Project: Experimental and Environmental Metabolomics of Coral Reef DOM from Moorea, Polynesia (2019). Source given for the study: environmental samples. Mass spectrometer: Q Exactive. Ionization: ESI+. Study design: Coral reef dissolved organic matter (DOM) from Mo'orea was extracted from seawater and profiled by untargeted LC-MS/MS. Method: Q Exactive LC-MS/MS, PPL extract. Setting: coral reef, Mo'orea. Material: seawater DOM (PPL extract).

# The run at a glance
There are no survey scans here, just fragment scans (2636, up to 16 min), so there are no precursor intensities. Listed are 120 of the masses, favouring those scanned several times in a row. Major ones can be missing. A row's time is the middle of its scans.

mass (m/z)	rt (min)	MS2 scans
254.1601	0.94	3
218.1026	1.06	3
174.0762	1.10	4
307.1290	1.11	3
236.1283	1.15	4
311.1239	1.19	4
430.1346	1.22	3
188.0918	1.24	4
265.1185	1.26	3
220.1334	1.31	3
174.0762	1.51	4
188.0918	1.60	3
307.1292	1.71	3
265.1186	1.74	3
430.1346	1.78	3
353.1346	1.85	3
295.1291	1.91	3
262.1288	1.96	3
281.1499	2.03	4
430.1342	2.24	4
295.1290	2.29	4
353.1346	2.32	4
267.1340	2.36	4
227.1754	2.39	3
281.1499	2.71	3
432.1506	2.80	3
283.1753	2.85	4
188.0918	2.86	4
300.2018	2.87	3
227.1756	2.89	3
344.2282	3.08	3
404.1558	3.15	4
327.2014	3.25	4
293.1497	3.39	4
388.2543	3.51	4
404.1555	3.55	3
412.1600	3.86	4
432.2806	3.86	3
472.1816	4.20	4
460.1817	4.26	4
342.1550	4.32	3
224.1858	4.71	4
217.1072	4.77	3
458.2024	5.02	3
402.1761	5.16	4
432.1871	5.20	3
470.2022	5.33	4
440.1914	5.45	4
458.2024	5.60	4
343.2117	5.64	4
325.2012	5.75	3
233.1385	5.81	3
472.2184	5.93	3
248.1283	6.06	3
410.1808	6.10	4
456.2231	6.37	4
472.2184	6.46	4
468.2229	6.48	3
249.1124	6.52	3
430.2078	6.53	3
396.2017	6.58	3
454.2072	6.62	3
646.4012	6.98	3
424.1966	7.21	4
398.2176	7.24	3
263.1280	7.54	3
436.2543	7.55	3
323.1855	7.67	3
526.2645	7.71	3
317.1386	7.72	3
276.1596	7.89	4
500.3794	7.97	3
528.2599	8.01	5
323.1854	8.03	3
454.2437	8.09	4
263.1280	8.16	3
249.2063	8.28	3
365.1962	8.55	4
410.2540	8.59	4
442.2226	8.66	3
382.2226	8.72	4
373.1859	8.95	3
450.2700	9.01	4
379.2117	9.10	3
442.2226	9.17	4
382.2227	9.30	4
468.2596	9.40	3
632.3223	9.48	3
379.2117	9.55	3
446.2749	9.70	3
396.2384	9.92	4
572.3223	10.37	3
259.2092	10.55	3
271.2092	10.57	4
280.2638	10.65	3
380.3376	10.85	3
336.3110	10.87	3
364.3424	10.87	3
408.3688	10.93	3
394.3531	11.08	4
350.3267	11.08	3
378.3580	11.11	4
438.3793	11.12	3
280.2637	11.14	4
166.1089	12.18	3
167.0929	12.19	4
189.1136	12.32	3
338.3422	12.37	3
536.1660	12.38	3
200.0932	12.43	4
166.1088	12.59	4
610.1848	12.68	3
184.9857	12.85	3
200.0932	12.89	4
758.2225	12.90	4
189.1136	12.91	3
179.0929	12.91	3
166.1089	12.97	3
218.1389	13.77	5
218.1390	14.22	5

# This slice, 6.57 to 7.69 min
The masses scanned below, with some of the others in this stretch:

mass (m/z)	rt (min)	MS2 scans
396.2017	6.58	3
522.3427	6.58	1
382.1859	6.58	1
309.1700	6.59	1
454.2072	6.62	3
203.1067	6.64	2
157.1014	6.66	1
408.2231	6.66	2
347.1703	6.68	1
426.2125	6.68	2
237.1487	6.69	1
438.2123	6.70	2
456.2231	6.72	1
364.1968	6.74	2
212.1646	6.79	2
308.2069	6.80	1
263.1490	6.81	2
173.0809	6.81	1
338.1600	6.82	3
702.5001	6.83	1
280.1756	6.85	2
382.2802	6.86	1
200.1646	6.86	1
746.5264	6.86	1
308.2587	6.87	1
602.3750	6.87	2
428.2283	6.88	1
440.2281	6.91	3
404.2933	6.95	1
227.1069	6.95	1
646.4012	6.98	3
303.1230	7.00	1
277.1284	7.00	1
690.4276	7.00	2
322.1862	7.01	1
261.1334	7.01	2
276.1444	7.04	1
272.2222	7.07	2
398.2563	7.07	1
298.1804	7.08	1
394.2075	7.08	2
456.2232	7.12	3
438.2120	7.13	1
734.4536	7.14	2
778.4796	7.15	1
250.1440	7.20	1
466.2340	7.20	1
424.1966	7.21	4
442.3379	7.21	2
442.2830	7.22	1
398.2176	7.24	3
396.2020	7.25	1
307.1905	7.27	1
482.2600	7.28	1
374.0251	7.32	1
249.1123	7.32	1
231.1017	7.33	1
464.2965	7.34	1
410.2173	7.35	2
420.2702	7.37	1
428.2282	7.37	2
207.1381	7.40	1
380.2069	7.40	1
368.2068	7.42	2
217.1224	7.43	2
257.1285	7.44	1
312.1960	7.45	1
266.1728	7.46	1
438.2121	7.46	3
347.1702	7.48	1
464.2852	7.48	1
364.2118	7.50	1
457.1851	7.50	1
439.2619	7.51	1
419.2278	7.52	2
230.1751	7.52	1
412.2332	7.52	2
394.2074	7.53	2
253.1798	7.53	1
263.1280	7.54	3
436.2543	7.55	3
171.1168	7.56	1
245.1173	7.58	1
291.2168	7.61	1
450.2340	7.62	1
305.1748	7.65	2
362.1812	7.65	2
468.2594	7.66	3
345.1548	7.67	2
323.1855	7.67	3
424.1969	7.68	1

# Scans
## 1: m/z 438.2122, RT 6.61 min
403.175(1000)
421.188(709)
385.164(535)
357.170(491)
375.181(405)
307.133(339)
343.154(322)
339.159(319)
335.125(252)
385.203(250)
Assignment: C22H32NO8+; most likely C22H28O8 as [M+NH4]+. No structure assigned.

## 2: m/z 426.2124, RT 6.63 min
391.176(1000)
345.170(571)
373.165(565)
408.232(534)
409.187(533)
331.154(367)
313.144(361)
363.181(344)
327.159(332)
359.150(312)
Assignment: C21H32NO8+; most likely C21H28O8 as [M+NH4]+. No structure assigned.

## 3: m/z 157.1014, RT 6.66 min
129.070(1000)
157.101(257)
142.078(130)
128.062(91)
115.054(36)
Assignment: The ion is C12H13+.

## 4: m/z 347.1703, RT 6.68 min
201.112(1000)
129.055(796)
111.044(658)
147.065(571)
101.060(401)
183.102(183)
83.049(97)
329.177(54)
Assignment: C16H27O8+; most likely C16H26O8 as [M+H]+. No structure assigned.
Chance of each structure for C16H26O8 [M+H]+: 0.42 6-[4-(5-carboxypentanoyloxy)butoxy]-6-oxohexanoic acid, O=C(O)CCCCC(=O)OCCCCOC(=O)CCCCC(=O)O; 0.15 6-[3-(5-carboxypentanoyloxy)butoxy]-6-oxohexanoic acid, CC(CCOC(=O)CCCCC(=O)O)OC(=O)CCCCC(=O)O; 0.05 CC(COC(=O)CCCCC(=O)O)COC(=O)CCCCC(=O)O; 0.38 not listed

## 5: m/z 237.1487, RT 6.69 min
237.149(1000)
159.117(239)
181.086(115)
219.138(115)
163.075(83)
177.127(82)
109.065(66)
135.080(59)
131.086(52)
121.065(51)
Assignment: C14H21O3+; most likely C14H20O3 as [M+H]+. No structure assigned.

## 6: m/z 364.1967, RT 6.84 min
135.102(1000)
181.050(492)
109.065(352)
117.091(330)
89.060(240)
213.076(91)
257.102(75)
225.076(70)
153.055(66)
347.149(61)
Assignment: Elutes with scan 4, and together they fit one molecule, C16H26O8, as [M+H]+ there and [M+NH4]+ here. That would make the ion C16H30NO8+.

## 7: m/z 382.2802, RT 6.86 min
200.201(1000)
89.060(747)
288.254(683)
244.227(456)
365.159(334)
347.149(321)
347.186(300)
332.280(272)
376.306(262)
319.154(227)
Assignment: The ion is C18H40NO7+. This scan alone may not settle the call.

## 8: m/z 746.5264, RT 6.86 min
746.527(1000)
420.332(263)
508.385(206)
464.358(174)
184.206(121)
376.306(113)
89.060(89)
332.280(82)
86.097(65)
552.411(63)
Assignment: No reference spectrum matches. Candidate ion formulas, none certain: C36H76NO14+, score 0.33. Small ions: 89.060 C4H9O2+, 86.097 C5H12N+. Commonly read as 89.060 (polyethylene glycol unit), 86.097 (leucine or isoleucine immonium), though other structures fit.

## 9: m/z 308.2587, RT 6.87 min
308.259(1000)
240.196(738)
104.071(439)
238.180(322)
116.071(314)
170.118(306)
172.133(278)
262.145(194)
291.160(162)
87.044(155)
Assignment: Ion formula probably C19H34NO2+.

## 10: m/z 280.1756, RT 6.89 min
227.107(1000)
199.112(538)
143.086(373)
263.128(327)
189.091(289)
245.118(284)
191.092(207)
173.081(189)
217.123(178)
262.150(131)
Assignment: The ion is C12H26NO6+. This scan alone may not settle the call. Much of the strong signal is not assigned to this ion.

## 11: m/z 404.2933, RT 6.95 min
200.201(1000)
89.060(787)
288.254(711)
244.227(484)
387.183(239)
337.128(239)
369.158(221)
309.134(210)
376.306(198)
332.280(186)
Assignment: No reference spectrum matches. No confident formula. Small ions: 89.060 C4H9O2+. Commonly read as 89.060 (polyethylene glycol unit), though other structures fit.

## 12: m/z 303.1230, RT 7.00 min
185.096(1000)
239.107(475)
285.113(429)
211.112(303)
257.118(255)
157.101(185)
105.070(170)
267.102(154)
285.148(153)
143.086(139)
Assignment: The ion is C17H19O5+.

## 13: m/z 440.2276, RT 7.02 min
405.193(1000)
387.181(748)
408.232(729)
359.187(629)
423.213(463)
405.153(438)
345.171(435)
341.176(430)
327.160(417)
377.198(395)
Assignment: The ion is C22H34NO8+.

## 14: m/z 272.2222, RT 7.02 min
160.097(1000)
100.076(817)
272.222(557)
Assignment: C15H30NO3+; most likely C15H29NO3 as [M+H]+. No structure assigned.

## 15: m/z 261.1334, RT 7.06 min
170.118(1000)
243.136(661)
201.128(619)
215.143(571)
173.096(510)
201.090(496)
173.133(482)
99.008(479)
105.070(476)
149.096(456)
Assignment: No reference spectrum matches. No confident formula. Small ions: 170.118 C9H16NO2+, 99.008 C4H3O3+.

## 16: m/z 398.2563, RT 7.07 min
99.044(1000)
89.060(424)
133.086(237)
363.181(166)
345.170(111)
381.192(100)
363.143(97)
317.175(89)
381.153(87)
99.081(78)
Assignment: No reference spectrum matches. No confident formula. Small ions: 133.086 C6H13O3+, 99.081 C6H11O+, 99.044 C5H7O2+, 89.060 C4H9O2+. Commonly read as 133.086 (polyethylene glycol unit), 89.060 (polyethylene glycol unit), though other structures fit.

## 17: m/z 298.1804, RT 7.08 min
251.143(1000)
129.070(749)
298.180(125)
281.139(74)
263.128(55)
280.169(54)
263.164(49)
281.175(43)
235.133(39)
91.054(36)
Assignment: The ion is C19H24NO2+.

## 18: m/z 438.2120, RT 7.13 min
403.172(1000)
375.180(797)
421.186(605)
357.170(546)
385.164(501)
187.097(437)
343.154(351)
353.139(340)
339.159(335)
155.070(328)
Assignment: C22H32NO8+; most likely C22H28O8 as [M+NH4]+. No structure assigned.

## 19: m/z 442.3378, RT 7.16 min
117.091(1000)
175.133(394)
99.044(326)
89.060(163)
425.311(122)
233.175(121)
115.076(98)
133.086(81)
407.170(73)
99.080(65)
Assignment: [M+NH4]+ of C21H44O8; a weak lead is PPG (7), CC(O)COC(C)COC(C)COC(C)COC(C)COC(C)COC(C)CO or something close to it.
Chance of each structure for C21H44O8 [M+NH4]+: 0.08 PPG (7), CC(O)COC(C)COC(C)COC(C)COC(C)COC(C)COC(C)CO; 0.03 OCCCOCCCOCCCOCCCOCCCOCCCOCCCO; 0.89 not listed

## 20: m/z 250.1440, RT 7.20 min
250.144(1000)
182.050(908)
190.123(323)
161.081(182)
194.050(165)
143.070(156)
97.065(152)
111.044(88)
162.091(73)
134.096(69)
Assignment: The ion is C14H20NO3+.

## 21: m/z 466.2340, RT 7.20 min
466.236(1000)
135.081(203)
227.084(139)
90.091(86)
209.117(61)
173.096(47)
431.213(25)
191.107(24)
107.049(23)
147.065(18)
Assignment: Ion formula probably C25H37ClNO5+.

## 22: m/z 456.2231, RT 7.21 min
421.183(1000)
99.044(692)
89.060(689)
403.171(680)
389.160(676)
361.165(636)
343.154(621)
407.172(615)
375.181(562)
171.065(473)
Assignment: Ion formula probably C22H34NO9+.

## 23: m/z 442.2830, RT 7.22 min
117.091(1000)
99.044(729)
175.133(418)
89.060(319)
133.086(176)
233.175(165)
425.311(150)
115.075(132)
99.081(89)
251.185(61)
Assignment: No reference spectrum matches. No confident formula. Small ions: 133.086 C6H13O3+, 117.091 C6H13O2+, 115.075 C6H11O2+, 99.044 C5H7O2+, 89.060 C4H9O2+. Commonly read as 133.086 (polyethylene glycol unit), 89.060 (polyethylene glycol unit), though other structures fit.

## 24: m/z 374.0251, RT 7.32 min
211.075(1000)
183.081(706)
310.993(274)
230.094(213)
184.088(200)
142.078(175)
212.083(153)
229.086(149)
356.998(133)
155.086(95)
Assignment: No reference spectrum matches. Candidate ion formulas, none certain: C18H13ClNO4S+, score 0.49. Precursor loses NH3 to 356.998. Small ions: 155.086 C12H11+.

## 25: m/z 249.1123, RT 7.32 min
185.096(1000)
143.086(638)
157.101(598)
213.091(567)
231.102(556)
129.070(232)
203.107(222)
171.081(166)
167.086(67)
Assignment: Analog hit: Lactucin | C=C1C(=O)OC2C3C(CO)=CC(=O)C3=C(C)CC(O)C12 | [M+H]+ | delta -27.9949 | -CO. Likely C14H16O4, observed as [M+H]+. The link is tentative.

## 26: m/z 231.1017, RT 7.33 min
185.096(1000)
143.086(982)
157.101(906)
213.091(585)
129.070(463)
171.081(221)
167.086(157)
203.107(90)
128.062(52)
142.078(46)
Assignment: Appears at about the same time as scan 25, and together they fit one molecule, C14H16O4, as [M+H]+ there and [M+H-H2O]+ here. So this ion is probably C14H15O3+.

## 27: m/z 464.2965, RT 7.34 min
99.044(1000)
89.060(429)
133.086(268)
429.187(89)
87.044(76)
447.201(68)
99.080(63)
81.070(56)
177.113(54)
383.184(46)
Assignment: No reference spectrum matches. No confident formula. Small ions: 133.086 C6H13O3+, 99.080 C6H11O+, 99.044 C5H7O2+, 89.060 C4H9O2+, 87.044 C4H7O2+. Commonly read as 133.086 (polyethylene glycol unit), 89.060 (polyethylene glycol unit), though other structures fit.

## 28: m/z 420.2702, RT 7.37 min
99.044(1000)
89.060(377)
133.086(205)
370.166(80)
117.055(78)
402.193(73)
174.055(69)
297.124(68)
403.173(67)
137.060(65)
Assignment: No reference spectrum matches. No confident formula. Small ions: 137.060 C8H9O2+, 133.086 C6H13O3+, 117.055 C5H9O3+, 99.044 C5H7O2+, 89.060 C4H9O2+. Commonly read as 133.086 (polyethylene glycol unit), 89.060 (polyethylene glycol unit), though other structures fit.

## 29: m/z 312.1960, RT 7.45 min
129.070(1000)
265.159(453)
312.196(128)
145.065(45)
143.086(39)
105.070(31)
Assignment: The ion is C20H26NO2+.

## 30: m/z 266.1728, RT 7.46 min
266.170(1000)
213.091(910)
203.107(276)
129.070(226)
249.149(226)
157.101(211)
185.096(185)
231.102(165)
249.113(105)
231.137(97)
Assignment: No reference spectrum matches. No confident formula.

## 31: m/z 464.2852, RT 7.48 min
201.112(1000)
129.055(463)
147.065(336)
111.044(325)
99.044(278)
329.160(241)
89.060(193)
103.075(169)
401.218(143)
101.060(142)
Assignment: C22H42NO9+; most likely C22H38O9 as [M+NH4]+. No structure assigned.

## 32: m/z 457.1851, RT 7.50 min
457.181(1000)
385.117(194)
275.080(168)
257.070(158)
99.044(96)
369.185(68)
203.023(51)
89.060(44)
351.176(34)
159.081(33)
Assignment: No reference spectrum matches. Candidate ion formulas, none certain: C17H33N2O10S+, score 0.09. Small ions: 99.044 C5H7O2+, 89.060 C4H9O2+. Commonly read as 89.060 (polyethylene glycol unit), though other structures fit.

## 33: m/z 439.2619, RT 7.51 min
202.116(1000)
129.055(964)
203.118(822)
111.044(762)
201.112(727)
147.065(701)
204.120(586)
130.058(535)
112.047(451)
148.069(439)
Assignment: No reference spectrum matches. No confident formula. Small ions: 147.065 C6H11O4+, 129.055 C6H9O3+, 111.044 C6H7O2+.

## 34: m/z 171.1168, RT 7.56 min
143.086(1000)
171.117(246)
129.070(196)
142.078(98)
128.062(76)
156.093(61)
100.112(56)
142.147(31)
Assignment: The ion is C13H15+.

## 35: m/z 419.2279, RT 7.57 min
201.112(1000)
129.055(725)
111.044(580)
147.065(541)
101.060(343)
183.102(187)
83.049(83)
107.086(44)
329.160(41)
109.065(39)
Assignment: [M+H]+ of C20H34O9; best candidate, uncertain: (AA-BD)2 linear, O=C(O)CCCCC(=O)OCCCCOC(=O)CCCCC(=O)OCCCCO. Class: Hydroxy acids and derivatives.
Chance of each structure for C20H34O9 [M+H]+: 0.60 (AA-BD)2 linear, O=C(O)CCCCC(=O)OCCCCOC(=O)CCCCC(=O)OCCCCO; 0.40 not listed

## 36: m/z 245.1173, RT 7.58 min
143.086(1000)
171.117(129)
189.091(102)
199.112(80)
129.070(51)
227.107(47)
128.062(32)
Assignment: The ion is C15H17O3+.

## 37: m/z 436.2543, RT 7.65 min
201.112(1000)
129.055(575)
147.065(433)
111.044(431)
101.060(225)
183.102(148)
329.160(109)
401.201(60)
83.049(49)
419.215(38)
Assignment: Appears at about the same time as scan 35, and the two masses fit one molecule, C20H34O9, as [M+H]+ there and [M+NH4]+ here. [M+NH4]+ of C20H34O9; best candidate, uncertain: (AA-BD)2 linear, O=C(O)CCCCC(=O)OCCCCOC(=O)CCCCC(=O)OCCCCO. Class: Hydroxy acids and derivatives.
Chance of each structure for C20H34O9 [M+NH4]+: 0.61 (AA-BD)2 linear, O=C(O)CCCCC(=O)OCCCCOC(=O)CCCCC(=O)OCCCCO; 0.39 not listed

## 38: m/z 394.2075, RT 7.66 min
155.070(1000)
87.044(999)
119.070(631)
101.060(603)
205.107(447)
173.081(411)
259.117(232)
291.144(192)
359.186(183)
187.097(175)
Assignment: C17H32NO9+; most likely C17H28O9 as [M+NH4]+. No structure assigned. Class: Carboxylic acids and derivatives.

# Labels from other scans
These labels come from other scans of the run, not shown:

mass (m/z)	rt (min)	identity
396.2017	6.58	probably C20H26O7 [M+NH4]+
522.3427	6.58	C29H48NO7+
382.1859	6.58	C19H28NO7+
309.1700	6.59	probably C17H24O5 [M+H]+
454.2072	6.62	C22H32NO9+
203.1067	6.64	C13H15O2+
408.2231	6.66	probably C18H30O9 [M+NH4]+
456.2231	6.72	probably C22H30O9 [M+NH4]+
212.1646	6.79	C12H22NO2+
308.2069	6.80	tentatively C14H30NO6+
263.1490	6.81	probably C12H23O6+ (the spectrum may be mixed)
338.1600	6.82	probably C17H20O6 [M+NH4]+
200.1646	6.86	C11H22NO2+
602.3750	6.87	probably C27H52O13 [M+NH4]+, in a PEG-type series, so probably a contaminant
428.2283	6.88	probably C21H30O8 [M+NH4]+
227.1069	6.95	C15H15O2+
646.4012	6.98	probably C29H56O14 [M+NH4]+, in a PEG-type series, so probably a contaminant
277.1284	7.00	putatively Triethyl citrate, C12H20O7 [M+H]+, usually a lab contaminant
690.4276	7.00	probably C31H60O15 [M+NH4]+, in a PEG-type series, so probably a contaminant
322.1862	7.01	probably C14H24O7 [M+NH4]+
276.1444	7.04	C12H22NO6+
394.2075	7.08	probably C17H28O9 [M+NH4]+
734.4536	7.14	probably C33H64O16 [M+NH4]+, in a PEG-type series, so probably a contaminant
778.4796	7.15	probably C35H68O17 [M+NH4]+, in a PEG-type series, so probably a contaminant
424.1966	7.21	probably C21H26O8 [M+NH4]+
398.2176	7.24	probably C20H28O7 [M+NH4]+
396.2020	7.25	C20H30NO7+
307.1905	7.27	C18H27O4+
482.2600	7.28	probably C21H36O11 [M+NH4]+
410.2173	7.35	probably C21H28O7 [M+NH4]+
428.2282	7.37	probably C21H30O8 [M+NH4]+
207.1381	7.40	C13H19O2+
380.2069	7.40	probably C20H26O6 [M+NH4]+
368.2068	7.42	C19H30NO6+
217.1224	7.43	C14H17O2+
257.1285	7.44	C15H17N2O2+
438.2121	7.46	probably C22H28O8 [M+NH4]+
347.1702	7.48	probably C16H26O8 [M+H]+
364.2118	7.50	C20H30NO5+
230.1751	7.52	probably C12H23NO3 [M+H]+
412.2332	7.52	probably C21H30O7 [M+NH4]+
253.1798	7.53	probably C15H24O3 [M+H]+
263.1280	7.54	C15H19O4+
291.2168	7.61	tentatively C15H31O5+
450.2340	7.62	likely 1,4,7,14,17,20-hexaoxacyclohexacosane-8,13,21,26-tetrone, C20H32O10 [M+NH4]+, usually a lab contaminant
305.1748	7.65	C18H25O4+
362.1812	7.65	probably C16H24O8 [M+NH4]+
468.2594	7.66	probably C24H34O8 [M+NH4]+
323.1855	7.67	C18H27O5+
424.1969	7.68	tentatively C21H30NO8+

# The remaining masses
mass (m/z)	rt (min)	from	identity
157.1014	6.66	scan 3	C12H13+
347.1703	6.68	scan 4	probably C16H26O8 [M+H]+
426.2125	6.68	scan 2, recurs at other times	probably C21H28O8 [M+NH4]+ (perhaps background, or a peak's tail)
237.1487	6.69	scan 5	probably C14H20O3 [M+H]+
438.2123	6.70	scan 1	probably C22H28O8 [M+NH4]+
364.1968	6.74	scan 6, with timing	probably [M+NH4]+ of the molecule that gives 347.1703 (C16H26O8)
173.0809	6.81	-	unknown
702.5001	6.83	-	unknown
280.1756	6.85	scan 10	probably C12H26NO6+ (the spectrum may be mixed)
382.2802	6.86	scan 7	probably C18H40NO7+
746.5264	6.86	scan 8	unknown
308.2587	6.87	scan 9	tentatively C19H34NO2+
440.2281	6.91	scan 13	probably C22H34NO8+
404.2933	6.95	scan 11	unknown
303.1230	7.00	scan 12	C17H19O5+
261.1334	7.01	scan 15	unknown
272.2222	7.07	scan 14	probably C15H29NO3 [M+H]+
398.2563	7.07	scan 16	unknown
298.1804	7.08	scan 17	C19H24NO2+
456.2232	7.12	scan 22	tentatively C22H34NO9+
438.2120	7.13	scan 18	probably C22H28O8 [M+NH4]+
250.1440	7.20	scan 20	probably C14H20NO3+
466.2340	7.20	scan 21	tentatively C25H37ClNO5+
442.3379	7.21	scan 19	tentatively PPG (7) or an isomer, C21H44O8 [M+NH4]+, usually a lab contaminant
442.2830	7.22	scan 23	unknown
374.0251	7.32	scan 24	unknown
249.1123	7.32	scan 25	probably C14H16O4 [M+H]+
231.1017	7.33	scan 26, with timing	probably [M+H-H2O]+ of the molecule that gives 249.1123 (C14H16O4)
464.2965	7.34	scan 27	unknown
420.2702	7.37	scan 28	unknown
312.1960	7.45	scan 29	C20H26NO2+
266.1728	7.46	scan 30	unknown
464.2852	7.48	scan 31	probably C22H38O9 [M+NH4]+
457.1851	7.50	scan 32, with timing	probably [M+K]+ of the molecule that gives 419.2278 (tentatively (AA-BD)2 linear), usually a lab contaminant
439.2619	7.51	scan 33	unknown
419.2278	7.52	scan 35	tentatively (AA-BD)2 linear, C20H34O9 [M+H]+, usually a lab contaminant
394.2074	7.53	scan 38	probably C17H28O9 [M+NH4]+
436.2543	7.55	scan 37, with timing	probably [M+NH4]+ of the molecule that gives 419.2278 (tentatively (AA-BD)2 linear), usually a lab contaminant
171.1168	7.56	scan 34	C13H15+
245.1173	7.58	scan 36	C15H17O3+
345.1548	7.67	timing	probably [M+H]+ of the molecule that gives 362.1812 (C16H24O8)

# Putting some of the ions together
- At 6.68 min, 2 masses probably come from one molecule, C16H26O8: 347.1703 [M+H]+ and 364.1968 [M+NH4]+.
- At 7.32 min, 2 masses probably come from one molecule, C14H16O4: 249.1123 [M+H]+ and 231.1017 [M+H-H2O]+.
- At 7.52 min, 3 masses probably come from one molecule, tentatively (AA-BD)2 linear (C20H34O9), usually a lab contaminant: 419.2278 [M+H]+, 436.2543 [M+NH4]+ and 457.1851 [M+K]+.
- At 7.65 min, 2 masses probably come from one molecule, C16H24O8: 362.1812 [M+NH4]+ and 345.1548 [M+H]+.